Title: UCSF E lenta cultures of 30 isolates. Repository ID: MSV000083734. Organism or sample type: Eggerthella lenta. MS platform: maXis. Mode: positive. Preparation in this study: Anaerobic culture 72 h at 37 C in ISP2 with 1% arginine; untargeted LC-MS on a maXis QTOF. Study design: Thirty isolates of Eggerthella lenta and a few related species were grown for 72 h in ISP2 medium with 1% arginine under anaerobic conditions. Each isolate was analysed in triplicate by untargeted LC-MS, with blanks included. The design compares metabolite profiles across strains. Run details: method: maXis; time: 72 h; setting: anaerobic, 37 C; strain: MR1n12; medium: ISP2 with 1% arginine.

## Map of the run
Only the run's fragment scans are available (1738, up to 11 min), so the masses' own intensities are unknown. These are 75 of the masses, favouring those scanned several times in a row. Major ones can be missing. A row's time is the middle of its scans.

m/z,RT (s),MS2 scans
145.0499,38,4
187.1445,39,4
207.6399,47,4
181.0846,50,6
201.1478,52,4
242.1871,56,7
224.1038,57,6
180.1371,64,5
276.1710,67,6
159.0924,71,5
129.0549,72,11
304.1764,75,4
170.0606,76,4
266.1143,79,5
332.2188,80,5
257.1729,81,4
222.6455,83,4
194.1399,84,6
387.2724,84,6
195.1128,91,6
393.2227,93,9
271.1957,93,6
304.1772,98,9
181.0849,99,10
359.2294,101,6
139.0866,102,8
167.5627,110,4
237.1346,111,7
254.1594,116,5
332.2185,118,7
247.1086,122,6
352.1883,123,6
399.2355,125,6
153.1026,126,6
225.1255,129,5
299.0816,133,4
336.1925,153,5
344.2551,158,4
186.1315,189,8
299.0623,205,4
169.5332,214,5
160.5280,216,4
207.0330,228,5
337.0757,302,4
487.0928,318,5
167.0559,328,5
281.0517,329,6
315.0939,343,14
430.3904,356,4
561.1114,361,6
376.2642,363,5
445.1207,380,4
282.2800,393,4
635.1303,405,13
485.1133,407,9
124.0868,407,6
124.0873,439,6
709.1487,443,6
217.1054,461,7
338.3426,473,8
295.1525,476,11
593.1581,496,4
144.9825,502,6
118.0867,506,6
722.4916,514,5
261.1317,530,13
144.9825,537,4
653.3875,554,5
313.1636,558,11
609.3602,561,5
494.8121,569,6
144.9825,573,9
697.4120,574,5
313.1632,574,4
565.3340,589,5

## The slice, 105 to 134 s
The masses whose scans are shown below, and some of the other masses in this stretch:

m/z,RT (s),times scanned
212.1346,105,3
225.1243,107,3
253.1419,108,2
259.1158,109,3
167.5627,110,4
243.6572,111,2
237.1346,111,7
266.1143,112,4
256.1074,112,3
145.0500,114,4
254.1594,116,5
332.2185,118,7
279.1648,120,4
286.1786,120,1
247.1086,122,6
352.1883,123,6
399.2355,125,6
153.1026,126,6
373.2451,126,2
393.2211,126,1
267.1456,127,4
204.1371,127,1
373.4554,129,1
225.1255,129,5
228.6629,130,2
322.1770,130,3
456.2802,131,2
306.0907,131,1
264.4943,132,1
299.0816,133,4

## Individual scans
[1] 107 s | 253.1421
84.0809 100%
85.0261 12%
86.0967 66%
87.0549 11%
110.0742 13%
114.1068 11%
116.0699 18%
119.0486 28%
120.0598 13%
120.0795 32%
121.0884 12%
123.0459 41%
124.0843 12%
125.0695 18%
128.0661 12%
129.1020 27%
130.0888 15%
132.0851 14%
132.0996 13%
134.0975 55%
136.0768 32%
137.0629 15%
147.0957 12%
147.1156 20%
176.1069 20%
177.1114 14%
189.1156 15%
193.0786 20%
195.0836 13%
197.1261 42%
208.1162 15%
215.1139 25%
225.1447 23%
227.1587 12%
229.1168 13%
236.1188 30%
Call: Low-mass fragments fit 134.0975 C9H12N+, 116.0699 C5H10NO2+, 87.0549 C3H7N2O+, 86.0967 C5H12N+, 84.0809 C5H10N+. Commonly read as 86.0967 (leucine or isoleucine immonium), 84.0809 (lysine or pipecolate immonium), though other structures fit.

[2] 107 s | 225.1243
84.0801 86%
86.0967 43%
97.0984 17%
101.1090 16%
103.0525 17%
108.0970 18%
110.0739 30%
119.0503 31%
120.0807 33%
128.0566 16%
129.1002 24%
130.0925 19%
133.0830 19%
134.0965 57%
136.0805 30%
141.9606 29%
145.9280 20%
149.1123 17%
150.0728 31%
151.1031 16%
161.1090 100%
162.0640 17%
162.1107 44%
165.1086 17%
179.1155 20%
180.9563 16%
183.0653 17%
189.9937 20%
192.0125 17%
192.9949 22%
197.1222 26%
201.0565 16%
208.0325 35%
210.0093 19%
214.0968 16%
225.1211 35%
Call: Best ion formula, uncertain: C11H17N2O3+. This scan alone may not settle the call. Some main peaks are unassigned, so the spectrum may be mixed.

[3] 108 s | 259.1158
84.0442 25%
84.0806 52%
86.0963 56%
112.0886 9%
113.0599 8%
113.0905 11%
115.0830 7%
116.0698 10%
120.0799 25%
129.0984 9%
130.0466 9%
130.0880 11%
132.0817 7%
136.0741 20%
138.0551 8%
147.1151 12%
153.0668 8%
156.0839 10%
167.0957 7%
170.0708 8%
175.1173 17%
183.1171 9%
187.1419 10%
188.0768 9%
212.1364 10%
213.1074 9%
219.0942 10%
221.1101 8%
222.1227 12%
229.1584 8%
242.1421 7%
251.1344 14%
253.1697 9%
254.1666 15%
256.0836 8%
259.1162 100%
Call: Low-mass fragments fit 132.0817 C9H10N+, 116.0698 C5H10NO2+, 86.0963 C5H12N+, 84.0806 C5H10N+, 84.0442 C4H6NO+. Commonly read as 86.0963 (leucine or isoleucine immonium), 84.0806 (lysine or pipecolate immonium), 84.0442 (glutamate or glutamine fragment), though other structures fit.

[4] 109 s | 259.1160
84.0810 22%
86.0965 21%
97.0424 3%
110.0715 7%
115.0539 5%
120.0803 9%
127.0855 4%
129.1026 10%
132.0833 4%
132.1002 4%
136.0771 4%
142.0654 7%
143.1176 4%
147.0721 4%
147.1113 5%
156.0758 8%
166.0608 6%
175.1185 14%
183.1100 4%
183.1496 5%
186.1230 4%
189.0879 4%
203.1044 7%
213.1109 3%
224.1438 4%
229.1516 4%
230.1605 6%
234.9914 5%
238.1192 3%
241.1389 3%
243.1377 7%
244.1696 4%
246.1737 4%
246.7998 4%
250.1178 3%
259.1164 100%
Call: Precursor loses CH2O2 to 213.1109. Low-mass fragments fit 120.0803 C8H10N+, 115.0539 C9H7+, 86.0965 C5H12N+, 84.0810 C5H10N+. Commonly read as 120.0803 (phenylalanine immonium), 86.0965 (leucine or isoleucine immonium), 84.0810 (lysine or pipecolate immonium), though other structures fit.

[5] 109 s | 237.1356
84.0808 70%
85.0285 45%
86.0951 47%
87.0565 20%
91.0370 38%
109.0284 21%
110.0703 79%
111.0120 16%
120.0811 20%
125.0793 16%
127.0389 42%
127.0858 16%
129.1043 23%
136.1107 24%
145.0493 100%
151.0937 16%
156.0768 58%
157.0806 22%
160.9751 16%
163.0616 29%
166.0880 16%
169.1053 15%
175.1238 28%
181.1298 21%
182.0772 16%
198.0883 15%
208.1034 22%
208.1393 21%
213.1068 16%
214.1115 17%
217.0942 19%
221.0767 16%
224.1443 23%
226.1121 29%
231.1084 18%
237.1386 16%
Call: Low-mass fragments fit 156.0768 C6H10N3O2+, 120.0811 C8H10N+, 87.0565 C3H7N2O+, 84.0808 C5H10N+. Commonly read as 120.0811 (phenylalanine immonium), 84.0808 (lysine or pipecolate immonium), though other structures fit.

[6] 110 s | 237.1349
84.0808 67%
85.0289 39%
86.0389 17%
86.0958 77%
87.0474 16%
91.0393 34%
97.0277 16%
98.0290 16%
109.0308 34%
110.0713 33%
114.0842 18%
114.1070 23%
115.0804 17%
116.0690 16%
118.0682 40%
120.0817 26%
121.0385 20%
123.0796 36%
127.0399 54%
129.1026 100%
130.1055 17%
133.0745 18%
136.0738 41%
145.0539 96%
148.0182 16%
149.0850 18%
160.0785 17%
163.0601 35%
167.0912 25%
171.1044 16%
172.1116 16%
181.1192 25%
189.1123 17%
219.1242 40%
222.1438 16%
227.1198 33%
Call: Precursor loses H2O to 219.1242. Low-mass fragments fit 120.0817 C8H10N+, 91.0393 C3H7O3+, 86.0958 C5H12N+, 84.0808 C5H10N+. Commonly read as 120.0817 (phenylalanine immonium), 86.0958 (leucine or isoleucine immonium), 84.0808 (lysine or pipecolate immonium), though other structures fit.

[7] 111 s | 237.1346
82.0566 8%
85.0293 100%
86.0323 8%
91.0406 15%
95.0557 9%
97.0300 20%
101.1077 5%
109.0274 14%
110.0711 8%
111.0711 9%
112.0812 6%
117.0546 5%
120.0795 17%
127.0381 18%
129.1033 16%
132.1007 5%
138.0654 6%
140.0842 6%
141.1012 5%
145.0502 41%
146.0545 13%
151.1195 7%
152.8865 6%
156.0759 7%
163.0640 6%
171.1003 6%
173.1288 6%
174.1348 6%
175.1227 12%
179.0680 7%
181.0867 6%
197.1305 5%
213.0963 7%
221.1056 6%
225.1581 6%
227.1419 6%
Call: Low-mass fragments fit 174.1348 C6H16N5O+, 129.1033 C6H13N2O+, 110.0711 C5H8N3+. Formula candidates: C11H17N4O2+, score 0.08.

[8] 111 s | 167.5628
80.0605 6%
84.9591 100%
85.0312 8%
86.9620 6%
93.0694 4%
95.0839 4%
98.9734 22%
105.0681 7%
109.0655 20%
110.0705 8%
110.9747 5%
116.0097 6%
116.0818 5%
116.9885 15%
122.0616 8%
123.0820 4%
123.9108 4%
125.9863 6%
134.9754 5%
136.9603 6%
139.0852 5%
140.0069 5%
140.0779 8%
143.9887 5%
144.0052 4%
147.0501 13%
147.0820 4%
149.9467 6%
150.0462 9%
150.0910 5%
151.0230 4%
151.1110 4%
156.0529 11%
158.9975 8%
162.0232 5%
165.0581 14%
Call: Unassigned.

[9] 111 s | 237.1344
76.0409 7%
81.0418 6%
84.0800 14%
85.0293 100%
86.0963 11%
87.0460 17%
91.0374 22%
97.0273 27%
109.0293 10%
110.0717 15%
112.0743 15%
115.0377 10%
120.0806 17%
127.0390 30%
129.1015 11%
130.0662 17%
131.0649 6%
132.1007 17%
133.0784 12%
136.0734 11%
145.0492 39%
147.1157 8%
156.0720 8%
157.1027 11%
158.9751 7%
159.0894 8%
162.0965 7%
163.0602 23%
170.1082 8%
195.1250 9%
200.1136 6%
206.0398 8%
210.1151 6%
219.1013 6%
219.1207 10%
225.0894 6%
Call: Low-mass fragments fit 130.0662 C9H8N+, 120.0806 C8H10N+, 86.0963 C5H12N+, 84.0800 C5H10N+. Commonly read as 130.0662 (indole methylene), 120.0806 (phenylalanine immonium), though other structures fit.

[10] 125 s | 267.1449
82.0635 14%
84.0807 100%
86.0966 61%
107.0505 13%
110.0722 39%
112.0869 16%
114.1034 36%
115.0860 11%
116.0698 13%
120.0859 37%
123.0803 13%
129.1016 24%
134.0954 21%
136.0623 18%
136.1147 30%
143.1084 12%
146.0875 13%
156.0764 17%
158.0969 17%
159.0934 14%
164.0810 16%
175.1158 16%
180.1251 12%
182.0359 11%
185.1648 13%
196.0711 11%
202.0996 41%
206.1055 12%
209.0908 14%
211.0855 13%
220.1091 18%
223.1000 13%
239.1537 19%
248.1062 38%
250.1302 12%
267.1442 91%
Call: Best ion formula, uncertain: C12H19N4O3+. This scan alone may not settle the call.
Peak assignments: m/z 267.1442 precursor | m/z 220.1091 C11H14N3O2+ | m/z 206.1055 C11H14N2O2+• | m/z 196.0711 C8H10N3O3+ | m/z 180.1251 C10H16N2O+• | m/z 158.0969 C11H12N+ | m/z 156.0764 C6H10N3O2+ | m/z 129.1016 C6H13N2O+ | m/z 123.0803 C8H11O+ | m/z 115.0860 C5H11N2O+ | m/z 114.1034 C5H12N3+ | m/z 112.0869 C5H10N3+ | m/z 110.0722 C5H8N3+ | m/z 86.0966 C5H12N+ | m/z 84.0807 C5H10N+

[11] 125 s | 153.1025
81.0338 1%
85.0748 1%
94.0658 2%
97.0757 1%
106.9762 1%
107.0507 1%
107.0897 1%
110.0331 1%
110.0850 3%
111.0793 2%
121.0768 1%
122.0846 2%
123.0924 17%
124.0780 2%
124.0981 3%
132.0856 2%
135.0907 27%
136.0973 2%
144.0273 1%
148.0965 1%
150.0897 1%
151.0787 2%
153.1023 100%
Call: Ion formula C8H13N2O+; adduct and structure open. This scan alone may not settle the call.

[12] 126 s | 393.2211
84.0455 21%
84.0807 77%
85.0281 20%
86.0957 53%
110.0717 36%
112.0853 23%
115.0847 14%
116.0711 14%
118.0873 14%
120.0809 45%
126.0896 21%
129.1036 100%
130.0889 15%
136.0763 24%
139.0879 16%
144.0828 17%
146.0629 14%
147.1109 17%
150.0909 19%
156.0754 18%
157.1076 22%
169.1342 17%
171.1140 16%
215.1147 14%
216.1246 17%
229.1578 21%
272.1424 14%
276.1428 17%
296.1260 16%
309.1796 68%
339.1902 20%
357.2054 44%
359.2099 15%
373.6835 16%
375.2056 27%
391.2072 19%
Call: Precursor loses 3 H2O to 339.1902. Low-mass fragments fit 169.1342 C9H17N2O+, 136.0763 C8H10NO+, 120.0809 C8H10N+, 118.0873 C5H12NO2+, 116.0711 C5H10NO2+, 86.0957 C5H12N+, 85.0281 C4H5O2+, 84.0807 C5H10N+, 84.0455 C4H6NO+. Commonly read as 136.0763 (tyrosine immonium), 120.0809 (phenylalanine immonium), 86.0957 (leucine or isoleucine immonium), though other structures fit.

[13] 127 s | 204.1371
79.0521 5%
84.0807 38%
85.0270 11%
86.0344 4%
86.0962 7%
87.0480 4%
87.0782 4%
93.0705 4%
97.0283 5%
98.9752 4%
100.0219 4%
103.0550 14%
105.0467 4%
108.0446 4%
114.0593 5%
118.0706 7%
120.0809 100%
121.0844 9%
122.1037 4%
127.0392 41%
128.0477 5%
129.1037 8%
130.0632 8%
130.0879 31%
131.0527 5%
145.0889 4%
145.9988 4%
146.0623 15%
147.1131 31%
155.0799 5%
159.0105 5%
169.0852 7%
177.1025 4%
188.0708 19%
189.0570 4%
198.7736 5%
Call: Low-mass fragments fit 120.0809 C8H10N+, 103.0550 C8H7+, 86.0962 C5H12N+, 84.0807 C5H10N+. Commonly read as 120.0809 (phenylalanine immonium), 84.0807 (lysine or pipecolate immonium), though other structures fit.

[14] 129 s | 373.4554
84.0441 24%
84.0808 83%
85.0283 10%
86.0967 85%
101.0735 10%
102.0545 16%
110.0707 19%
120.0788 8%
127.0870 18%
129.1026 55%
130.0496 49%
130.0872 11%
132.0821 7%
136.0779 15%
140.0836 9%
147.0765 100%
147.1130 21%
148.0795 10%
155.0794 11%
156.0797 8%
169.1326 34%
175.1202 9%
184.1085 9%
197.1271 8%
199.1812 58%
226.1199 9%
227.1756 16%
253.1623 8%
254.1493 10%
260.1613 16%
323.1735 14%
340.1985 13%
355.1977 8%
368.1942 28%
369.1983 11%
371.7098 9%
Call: Low-mass fragments fit 147.1130 C6H15N2O2+, 147.0765 C5H11N2O3+, 130.0872 C6H12NO2+, 130.0496 C5H8NO3+, 110.0707 C5H8N3+, 102.0545 C4H8NO2+, 86.0967 C5H12N+, 85.0283 C4H5O2+, 84.0808 C5H10N+, 84.0441 C4H6NO+. Commonly read as 110.0707 (histidine immonium), 86.0967 (leucine or isoleucine immonium), 84.0808 (lysine or pipecolate immonium), though other structures fit.

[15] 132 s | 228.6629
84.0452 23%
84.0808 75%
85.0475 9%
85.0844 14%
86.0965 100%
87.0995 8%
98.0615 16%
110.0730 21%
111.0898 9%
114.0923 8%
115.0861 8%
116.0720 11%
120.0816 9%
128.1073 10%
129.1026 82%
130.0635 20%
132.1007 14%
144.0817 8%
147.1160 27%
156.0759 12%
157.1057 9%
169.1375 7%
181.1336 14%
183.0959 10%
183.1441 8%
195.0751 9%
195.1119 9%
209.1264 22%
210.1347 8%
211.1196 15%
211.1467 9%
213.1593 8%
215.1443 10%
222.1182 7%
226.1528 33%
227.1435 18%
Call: Not annotated.

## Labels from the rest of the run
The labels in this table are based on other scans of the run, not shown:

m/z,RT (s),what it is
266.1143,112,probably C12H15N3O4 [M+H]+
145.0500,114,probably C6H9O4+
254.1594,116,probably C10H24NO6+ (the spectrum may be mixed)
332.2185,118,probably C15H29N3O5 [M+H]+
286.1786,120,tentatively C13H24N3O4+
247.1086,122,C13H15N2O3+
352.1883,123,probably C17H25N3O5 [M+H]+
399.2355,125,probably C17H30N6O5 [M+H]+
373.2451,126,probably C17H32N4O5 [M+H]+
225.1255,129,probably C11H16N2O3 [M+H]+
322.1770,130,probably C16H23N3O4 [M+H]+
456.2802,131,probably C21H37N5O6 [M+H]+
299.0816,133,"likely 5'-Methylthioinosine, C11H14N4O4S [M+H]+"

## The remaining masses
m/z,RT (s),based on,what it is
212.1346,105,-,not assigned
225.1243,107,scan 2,tentatively C11H17N2O3+ (the spectrum may be mixed)
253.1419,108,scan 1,not assigned
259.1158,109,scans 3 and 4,not assigned
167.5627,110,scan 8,not assigned
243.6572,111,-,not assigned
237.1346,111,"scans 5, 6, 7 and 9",not assigned
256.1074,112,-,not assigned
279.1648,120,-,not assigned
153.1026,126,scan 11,probably C8H13N2O+
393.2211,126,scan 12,not assigned
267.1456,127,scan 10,tentatively C12H19N4O3+
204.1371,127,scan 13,not assigned
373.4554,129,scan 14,not assigned
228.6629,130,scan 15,not assigned
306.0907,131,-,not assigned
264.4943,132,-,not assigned